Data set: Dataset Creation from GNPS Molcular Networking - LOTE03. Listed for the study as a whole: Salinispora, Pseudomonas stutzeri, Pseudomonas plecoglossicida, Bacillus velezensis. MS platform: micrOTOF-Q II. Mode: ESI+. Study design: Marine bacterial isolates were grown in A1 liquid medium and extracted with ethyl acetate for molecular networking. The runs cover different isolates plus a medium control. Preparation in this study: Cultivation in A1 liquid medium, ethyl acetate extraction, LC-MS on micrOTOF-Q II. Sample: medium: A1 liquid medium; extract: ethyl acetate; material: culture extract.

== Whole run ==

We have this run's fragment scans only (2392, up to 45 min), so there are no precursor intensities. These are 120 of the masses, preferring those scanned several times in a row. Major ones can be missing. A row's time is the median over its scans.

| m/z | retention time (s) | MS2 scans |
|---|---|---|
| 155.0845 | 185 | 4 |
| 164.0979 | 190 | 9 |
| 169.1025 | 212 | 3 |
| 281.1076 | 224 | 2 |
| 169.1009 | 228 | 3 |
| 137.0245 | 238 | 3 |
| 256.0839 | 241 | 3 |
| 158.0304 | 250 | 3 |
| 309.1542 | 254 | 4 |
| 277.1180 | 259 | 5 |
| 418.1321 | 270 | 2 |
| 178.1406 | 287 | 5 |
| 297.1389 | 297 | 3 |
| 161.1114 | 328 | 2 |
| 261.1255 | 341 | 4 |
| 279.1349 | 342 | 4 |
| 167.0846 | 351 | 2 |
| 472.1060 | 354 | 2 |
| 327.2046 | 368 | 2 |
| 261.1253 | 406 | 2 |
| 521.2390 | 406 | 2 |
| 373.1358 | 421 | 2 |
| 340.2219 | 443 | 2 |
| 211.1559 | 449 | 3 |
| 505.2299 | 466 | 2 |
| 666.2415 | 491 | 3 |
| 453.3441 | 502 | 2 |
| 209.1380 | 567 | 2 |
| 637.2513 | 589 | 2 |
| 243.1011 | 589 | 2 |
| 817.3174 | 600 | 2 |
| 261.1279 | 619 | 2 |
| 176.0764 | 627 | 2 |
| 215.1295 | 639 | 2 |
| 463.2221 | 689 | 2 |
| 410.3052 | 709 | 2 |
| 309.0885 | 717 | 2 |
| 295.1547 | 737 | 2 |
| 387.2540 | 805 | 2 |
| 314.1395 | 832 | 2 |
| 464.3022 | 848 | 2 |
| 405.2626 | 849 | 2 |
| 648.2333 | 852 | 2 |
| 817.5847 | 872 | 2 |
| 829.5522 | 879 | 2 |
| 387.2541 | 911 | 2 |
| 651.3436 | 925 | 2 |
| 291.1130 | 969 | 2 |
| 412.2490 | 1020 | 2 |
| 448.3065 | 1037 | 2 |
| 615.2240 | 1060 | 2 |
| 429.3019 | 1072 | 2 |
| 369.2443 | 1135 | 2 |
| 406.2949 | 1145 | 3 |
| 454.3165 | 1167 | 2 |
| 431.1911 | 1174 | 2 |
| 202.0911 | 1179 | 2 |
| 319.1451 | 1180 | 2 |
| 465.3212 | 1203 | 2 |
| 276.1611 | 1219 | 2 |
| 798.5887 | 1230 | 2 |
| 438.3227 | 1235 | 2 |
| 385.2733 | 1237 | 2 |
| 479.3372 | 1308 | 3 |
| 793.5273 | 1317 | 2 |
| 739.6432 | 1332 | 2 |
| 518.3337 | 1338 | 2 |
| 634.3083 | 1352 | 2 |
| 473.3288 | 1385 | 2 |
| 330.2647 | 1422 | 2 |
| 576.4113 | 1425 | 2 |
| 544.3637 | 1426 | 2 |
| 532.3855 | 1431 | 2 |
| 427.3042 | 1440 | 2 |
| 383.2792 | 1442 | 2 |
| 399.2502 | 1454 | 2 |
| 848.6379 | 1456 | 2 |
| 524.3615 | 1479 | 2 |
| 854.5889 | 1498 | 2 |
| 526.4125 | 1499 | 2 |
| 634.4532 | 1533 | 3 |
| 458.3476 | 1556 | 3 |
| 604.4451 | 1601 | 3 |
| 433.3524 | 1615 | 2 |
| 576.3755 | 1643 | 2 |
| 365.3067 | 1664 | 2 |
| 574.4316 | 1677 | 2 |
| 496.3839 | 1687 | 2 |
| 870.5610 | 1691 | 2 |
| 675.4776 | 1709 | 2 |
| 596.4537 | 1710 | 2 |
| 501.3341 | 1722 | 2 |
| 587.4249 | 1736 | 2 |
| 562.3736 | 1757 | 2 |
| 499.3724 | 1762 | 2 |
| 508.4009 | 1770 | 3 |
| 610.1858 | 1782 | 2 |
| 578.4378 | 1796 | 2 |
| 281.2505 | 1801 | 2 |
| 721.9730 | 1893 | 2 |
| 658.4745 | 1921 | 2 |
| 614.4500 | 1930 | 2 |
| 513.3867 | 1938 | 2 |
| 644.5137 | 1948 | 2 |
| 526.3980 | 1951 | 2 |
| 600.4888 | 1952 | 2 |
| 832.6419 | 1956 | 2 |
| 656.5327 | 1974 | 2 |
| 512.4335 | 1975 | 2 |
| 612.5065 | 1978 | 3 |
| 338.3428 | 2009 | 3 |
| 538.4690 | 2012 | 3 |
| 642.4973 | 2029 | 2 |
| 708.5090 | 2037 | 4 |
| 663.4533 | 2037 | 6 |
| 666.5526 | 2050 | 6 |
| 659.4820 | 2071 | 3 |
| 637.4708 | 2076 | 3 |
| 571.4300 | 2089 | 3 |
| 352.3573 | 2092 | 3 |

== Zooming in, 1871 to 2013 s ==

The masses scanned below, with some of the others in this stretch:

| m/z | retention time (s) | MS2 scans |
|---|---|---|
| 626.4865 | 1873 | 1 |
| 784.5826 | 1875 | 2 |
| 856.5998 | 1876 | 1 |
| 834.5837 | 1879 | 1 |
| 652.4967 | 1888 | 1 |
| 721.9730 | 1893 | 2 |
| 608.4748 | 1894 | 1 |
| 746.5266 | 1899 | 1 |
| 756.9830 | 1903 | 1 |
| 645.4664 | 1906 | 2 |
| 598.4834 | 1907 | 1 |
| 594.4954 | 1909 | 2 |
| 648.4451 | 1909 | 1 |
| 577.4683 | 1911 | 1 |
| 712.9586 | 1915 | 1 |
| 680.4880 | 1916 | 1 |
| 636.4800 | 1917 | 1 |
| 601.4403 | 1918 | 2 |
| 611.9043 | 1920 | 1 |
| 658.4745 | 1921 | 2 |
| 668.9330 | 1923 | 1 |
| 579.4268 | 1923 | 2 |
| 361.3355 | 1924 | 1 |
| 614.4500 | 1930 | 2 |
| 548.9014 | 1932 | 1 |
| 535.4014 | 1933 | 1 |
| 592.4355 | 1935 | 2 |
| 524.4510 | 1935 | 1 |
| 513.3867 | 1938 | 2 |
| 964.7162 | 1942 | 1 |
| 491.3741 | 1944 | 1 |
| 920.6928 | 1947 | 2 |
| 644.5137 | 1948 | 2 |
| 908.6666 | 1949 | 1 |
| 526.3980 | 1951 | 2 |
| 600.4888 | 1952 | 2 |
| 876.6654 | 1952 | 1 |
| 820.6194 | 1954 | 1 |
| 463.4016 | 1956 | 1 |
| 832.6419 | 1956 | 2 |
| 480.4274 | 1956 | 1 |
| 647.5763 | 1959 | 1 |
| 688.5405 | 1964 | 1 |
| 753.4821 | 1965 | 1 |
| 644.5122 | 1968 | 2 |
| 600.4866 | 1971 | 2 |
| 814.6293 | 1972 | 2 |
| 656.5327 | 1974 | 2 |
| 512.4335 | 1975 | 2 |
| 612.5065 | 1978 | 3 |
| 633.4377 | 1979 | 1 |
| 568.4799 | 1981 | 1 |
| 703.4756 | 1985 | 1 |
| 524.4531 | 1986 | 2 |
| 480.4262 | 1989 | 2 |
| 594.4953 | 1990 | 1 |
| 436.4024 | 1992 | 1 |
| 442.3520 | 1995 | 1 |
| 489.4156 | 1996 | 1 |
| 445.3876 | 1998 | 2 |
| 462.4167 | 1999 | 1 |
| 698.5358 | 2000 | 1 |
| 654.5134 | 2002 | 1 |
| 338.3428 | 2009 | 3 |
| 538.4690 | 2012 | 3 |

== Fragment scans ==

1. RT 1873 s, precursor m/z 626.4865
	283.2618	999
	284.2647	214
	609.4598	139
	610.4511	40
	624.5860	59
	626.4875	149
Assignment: Likely CCCCCCCCCCCCCCCC(=O)OCCOCCOCCOCCOCCOCCOCCOCCO or a close isomer (C32H64O10, [M+NH4]+). (p = 0.72).
Peaks: 626.4875: precursor; 610.4511: C31H64NO10+; 609.4598: C32H65O10+; 283.2618: C18H35O2+

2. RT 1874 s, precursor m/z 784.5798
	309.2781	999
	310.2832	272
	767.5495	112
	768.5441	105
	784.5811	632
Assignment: Likely formula C40H78O13 ([M+NH4]+, ion C40H82NO13+). (p = 0.78).
Candidates for C40H78O13 [M+NH4]+, with the chance of each: CCCCCCCCC=CCCCCCCCC(=O)OCCOCCOCCOCCOCCOCCOCCOCCOCCOCCOCCO (in silico): 0.20; none of these: 0.80
Peaks: 784.5811: precursor; 768.5441: C39H78NO13+; 767.5495: C40H79O13+; 309.2781: C20H37O2+

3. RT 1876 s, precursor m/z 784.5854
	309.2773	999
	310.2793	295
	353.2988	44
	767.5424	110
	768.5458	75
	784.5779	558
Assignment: Likely formula C40H78O13 ([M+NH4]+, ion C40H82NO13+). (p = 0.80).
Candidates for C40H78O13 [M+NH4]+, with the chance of each: CCCCCCCCC=CCCCCCCCC(=O)OCCOCCOCCOCCOCCOCCOCCOCCOCCOCCOCCO (in silico): 0.20; none of these: 0.80
Peaks: 784.5779: precursor; 768.5458: C39H78NO13+; 309.2773: C20H37O2+

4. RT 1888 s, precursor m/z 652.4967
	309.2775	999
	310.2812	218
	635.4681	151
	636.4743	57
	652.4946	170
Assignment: Tentatively CCCCCCCCC=CCCCCCCCC(=O)OCCOCCOCCOCCOCCOCCOCCOCCO or a related isomer (C34H66O10, [M+NH4]+). (p = 0.61).
Peaks: 652.4946: precursor; 309.2775: C20H37O2+

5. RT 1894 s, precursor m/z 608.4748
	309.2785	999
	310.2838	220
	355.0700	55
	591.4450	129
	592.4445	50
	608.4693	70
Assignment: Likely formula C32H62O9 ([M+NH4]+, ion C32H66NO9+). (p = 0.96). Likely class: Fatty Acyls.
Candidates for C32H62O9 [M+NH4]+, with the chance of each: CCCCCCCCC=CCCCCCCCC(=O)OCCOCCOCCOCCOCCOCCOCCO (in silico): 0.17; none of these: 0.83
Peaks: 608.4693: precursor; 592.4445: C31H62NO9+; 591.4450: C32H63O9+; 309.2785: C20H37O2+

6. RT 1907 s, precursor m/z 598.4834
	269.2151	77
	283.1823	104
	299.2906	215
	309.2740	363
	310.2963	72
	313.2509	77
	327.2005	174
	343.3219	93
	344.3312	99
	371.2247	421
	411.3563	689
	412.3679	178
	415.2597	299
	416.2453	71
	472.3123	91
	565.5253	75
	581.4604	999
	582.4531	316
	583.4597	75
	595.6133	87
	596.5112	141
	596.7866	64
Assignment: Best ion formula, uncertain: C38H64NO4+.

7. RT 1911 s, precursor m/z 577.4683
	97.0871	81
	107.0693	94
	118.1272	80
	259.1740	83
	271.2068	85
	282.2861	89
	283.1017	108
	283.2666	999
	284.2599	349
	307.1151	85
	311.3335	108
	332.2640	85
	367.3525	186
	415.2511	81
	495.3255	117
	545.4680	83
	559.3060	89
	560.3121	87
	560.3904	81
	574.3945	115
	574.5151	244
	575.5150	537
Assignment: Best ion formula, uncertain: C32H65O8+. Some main peaks are unassigned, so the spectrum may be mixed.

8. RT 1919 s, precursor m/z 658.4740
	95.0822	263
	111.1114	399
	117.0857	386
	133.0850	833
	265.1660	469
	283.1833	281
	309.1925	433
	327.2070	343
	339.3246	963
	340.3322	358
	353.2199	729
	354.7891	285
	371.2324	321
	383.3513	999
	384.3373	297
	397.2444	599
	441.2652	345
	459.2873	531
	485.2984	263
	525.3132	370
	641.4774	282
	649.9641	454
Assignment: Best ion formula, uncertain: C32H68NO12+.

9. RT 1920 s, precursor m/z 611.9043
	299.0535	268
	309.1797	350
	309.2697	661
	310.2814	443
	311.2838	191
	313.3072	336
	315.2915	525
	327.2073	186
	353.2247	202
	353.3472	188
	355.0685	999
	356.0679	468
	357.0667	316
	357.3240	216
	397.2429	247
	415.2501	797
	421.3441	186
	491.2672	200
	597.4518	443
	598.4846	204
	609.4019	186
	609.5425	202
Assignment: No confident formula. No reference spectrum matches.

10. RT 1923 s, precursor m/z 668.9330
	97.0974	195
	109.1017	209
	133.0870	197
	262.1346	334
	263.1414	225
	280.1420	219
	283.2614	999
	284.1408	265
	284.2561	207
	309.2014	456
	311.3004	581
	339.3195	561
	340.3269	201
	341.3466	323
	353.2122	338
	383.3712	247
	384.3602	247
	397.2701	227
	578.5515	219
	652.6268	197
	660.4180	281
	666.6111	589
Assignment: Low-mass fragments fit 133.0870 C6H13O3+, 109.1017 C8H13+. Commonly read as 133.0870 (polyethylene glycol unit), though other structures fit. No confident formula. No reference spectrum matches.

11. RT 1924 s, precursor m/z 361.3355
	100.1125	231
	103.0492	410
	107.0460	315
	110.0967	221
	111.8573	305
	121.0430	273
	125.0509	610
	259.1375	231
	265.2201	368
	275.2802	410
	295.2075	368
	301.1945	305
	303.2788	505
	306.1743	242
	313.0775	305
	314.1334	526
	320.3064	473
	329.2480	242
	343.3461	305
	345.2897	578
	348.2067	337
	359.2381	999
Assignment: Low-mass fragments fit 110.0967 C7H12N+, 103.0492 C3H7N2O2+, 100.1125 C6H14N+. No confident formula. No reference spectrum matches.

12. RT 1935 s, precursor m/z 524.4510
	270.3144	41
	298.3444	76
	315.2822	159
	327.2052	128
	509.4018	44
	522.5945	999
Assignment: Best ion formula, uncertain: C28H62NO7+. Some main peaks are unassigned, so the spectrum may be mixed.

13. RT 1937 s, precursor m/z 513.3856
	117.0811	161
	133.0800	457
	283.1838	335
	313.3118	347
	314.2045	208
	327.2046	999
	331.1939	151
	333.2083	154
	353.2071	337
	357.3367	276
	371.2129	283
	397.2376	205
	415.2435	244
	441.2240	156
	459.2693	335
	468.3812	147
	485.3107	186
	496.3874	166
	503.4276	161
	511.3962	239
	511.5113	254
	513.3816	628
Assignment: No confident formula. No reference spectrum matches.

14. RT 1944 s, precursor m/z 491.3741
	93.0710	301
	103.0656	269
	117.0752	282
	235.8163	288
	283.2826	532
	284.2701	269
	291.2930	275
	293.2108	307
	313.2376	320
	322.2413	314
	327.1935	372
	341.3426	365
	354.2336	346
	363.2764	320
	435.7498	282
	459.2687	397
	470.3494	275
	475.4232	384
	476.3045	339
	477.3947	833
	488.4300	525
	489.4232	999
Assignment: Best ion formula, uncertain: C30H51O5+. Some main peaks are unassigned, so the spectrum may be mixed.

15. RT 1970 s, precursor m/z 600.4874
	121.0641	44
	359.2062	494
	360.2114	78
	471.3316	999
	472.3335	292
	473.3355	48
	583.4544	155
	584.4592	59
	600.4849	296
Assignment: Tentative formulas, best first: C34H66NO7+, score 0.23. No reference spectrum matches.

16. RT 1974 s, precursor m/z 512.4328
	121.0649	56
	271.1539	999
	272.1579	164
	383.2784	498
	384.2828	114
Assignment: Likely formula C30H54O5 ([M+NH4]+, ion C30H58NO5+). (p = 0.94).
Candidates for C30H54O5 [M+NH4]+, with the chance of each: CCCCCCCCOCCOCCOCCOCCOc1ccc(C(C)(C)CC(C)(C)C)cc1 (in silico): 0.13; none of these: 0.87
Peaks: 383.2784: C22H39O5+; 271.1539: C14H23O5+; 121.0649: C8H9O+

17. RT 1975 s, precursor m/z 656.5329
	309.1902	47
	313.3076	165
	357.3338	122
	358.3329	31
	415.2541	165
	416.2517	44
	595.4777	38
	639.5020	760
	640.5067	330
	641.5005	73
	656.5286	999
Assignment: Tentatively CCCCCCCCCCCCCCCCOCCOCCOCCOCCOCCOCCOCCOCCOCCO or a related isomer (C34H70O10, [M+NH4]+). (p = 0.52). Likely class: Organooxygen compounds.
Peaks: 656.5286: precursor; 639.5020: C34H71O10+; 595.4777: C32H67O9+; 416.2517: C17H38NO10+; 415.2541: C18H39O10+; 358.3329: C21H44NO3+; 309.1902: C14H29O7+

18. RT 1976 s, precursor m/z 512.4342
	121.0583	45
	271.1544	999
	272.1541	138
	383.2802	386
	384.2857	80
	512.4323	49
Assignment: Likely formula C30H54O5 ([M+NH4]+, ion C30H58NO5+). This scan alone may not settle the call. (p = 0.91).
Candidates for C30H54O5 [M+NH4]+, with the chance of each: CCCCCCCCOCCOCCOCCOCCOc1ccc(C(C)(C)CC(C)(C)C)cc1 (in silico): 0.12; none of these: 0.88
Peaks: 512.4323: precursor; 383.2802: C22H39O5+; 271.1544: C14H23O5+

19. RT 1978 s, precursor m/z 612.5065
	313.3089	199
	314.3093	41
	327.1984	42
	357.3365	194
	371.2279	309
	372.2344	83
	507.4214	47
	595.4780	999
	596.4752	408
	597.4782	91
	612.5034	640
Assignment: Best ion formula, uncertain: C32H70NO9+. (p = 0.81).
Peaks: 612.5034: precursor; 596.4752: C31H66NO9+; 595.4780: C32H67O9+; 371.2279: C16H35O9+; 313.3089: C20H41O2+

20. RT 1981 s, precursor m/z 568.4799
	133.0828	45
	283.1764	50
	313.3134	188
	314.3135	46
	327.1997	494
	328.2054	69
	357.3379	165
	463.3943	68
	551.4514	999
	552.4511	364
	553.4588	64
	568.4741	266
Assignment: The ion is C30H66NO8+. (p = 0.99).
Peaks: 568.4741: precursor; 552.4511: C29H62NO8+; 551.4514: C30H63O8+; 327.1997: C14H31O8+; 283.1764: C12H27O7+

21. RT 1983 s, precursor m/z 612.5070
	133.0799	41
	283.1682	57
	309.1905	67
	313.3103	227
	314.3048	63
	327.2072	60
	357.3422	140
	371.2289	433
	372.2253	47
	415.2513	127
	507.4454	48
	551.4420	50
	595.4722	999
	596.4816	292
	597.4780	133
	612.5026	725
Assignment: Best ion formula, uncertain: C32H70NO9+.

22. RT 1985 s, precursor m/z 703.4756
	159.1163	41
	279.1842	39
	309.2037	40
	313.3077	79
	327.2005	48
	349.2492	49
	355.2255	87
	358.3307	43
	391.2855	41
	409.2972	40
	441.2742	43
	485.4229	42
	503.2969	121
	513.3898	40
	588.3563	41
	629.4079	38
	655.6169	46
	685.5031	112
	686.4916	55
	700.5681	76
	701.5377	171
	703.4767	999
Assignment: Best ion formula, uncertain: C36H72KO10+. Another ion of the same compound would help confirm this.

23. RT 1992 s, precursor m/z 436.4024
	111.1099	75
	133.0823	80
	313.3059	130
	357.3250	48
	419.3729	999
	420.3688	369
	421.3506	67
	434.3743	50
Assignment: No confident formula. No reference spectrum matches.

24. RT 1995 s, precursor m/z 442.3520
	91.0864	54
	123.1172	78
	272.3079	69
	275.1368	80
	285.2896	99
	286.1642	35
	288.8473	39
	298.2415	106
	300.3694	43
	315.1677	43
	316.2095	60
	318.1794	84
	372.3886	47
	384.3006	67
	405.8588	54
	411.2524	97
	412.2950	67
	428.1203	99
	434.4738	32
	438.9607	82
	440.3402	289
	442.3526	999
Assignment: Low-mass fragments fit 123.1172 C9H15+, 91.0864 C3H11N2O+. No confident formula. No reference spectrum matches.

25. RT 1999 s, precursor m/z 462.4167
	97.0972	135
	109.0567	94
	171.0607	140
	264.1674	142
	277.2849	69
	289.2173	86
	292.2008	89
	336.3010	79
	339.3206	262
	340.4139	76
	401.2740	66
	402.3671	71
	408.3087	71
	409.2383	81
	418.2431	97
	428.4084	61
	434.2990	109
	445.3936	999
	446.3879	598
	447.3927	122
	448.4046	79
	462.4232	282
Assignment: No confident formula. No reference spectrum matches.

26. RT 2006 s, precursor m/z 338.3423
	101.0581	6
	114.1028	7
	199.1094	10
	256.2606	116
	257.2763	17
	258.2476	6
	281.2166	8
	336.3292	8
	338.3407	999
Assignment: Best ion formula, uncertain: C22H44NO+.

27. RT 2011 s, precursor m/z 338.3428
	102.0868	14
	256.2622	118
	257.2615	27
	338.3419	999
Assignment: Likely N-cyclohexylhexadecanamide, CCCCCCCCCCCCCCCC(=O)NC1CCCCC1 or a close isomer (C22H43NO, [M+H]+). (p = 0.75). Likely class: Fatty Acyls.
Peaks: 338.3419: precursor; 256.2622: C16H34NO+

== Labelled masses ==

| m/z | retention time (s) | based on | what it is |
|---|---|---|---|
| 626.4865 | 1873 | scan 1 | likely CCCCCCCCCCCCCCCC(=O)OCCOCCOCCOCCOCCOCCOCCOCCO or an isomer, C32H64O10 [M+NH4]+, usually a lab contaminant |
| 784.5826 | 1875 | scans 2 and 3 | probably C40H78O13 [M+NH4]+ |
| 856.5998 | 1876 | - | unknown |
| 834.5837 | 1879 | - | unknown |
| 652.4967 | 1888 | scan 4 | tentatively CCCCCCCCC=CCCCCCCCC(=O)OCCOCCOCCOCCOCCOCCOCCOCCO or an isomer, C34H66O10 [M+NH4]+, usually a lab contaminant |
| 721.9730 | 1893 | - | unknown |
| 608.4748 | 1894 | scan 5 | probably C32H62O9 [M+NH4]+ |
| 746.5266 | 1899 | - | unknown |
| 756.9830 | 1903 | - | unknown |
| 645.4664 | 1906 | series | likely a PEG-type polymer or detergent, in a series 44.026 Da apart in neutral mass |
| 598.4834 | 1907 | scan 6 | tentatively C38H64NO4+ |
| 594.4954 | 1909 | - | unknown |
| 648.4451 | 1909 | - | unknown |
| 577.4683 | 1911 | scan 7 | tentatively C32H65O8+ (the spectrum may be mixed) |
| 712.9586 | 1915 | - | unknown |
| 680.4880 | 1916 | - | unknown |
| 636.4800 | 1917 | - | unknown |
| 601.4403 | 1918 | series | likely a PEG-type polymer or detergent, in a series 44.026 Da apart in neutral mass |
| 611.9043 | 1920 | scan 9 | unknown |
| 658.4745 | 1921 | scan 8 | tentatively C32H68NO12+ |
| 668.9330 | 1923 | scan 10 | unknown |
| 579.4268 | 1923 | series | likely a PEG-type polymer or detergent, in a series 44.026 Da apart in neutral mass |
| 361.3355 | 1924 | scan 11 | unknown |
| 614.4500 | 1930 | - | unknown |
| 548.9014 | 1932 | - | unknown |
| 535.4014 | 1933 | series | likely a PEG-type polymer or detergent, in a series 44.026 Da apart in neutral mass |
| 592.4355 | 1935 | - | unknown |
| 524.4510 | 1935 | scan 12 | tentatively C28H62NO7+ (the spectrum may be mixed) |
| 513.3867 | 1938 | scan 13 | unknown |
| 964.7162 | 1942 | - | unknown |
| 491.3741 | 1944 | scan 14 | tentatively C30H51O5+ (the spectrum may be mixed), in a PEG-type series, so probably a contaminant |
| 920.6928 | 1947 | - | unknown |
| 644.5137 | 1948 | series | likely a PEG-type polymer or detergent, in a series 44.026 Da apart in neutral mass |
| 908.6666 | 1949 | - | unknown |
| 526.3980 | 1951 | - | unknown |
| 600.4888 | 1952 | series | likely a PEG-type polymer or detergent, in a series 44.026 Da apart in neutral mass |
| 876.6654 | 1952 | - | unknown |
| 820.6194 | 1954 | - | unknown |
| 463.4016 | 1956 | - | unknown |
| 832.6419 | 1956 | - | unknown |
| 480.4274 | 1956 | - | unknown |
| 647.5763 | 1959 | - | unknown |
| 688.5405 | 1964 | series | likely a PEG-type polymer or detergent, in a series 44.026 Da apart in neutral mass |
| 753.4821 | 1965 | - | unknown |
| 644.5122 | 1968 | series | likely a PEG-type polymer or detergent, in a series 44.026 Da apart in neutral mass |
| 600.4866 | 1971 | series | likely a PEG-type polymer or detergent, in a series 44.026 Da apart in neutral mass |
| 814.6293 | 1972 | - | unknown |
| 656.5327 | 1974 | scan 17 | tentatively CCCCCCCCCCCCCCCCOCCOCCOCCOCCOCCOCCOCCOCCOCCO or an isomer, C34H70O10 [M+NH4]+, usually a lab contaminant |
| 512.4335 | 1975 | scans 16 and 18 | probably C30H54O5 [M+NH4]+, in a PEG-type series, so probably a contaminant |
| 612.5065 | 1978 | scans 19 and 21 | tentatively C32H70NO9+ |
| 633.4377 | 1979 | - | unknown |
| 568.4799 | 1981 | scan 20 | C30H66NO8+ |
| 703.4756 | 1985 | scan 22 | tentatively C36H72KO10+ |
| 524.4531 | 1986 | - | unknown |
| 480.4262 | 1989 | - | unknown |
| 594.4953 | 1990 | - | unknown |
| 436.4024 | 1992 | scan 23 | unknown |
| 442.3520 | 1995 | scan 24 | unknown |
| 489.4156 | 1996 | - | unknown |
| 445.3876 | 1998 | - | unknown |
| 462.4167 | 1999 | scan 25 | unknown |
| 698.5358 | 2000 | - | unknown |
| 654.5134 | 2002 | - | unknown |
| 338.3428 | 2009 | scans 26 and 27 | likely N-cyclohexylhexadecanamide or an isomer, C22H43NO [M+H]+, usually a lab contaminant |
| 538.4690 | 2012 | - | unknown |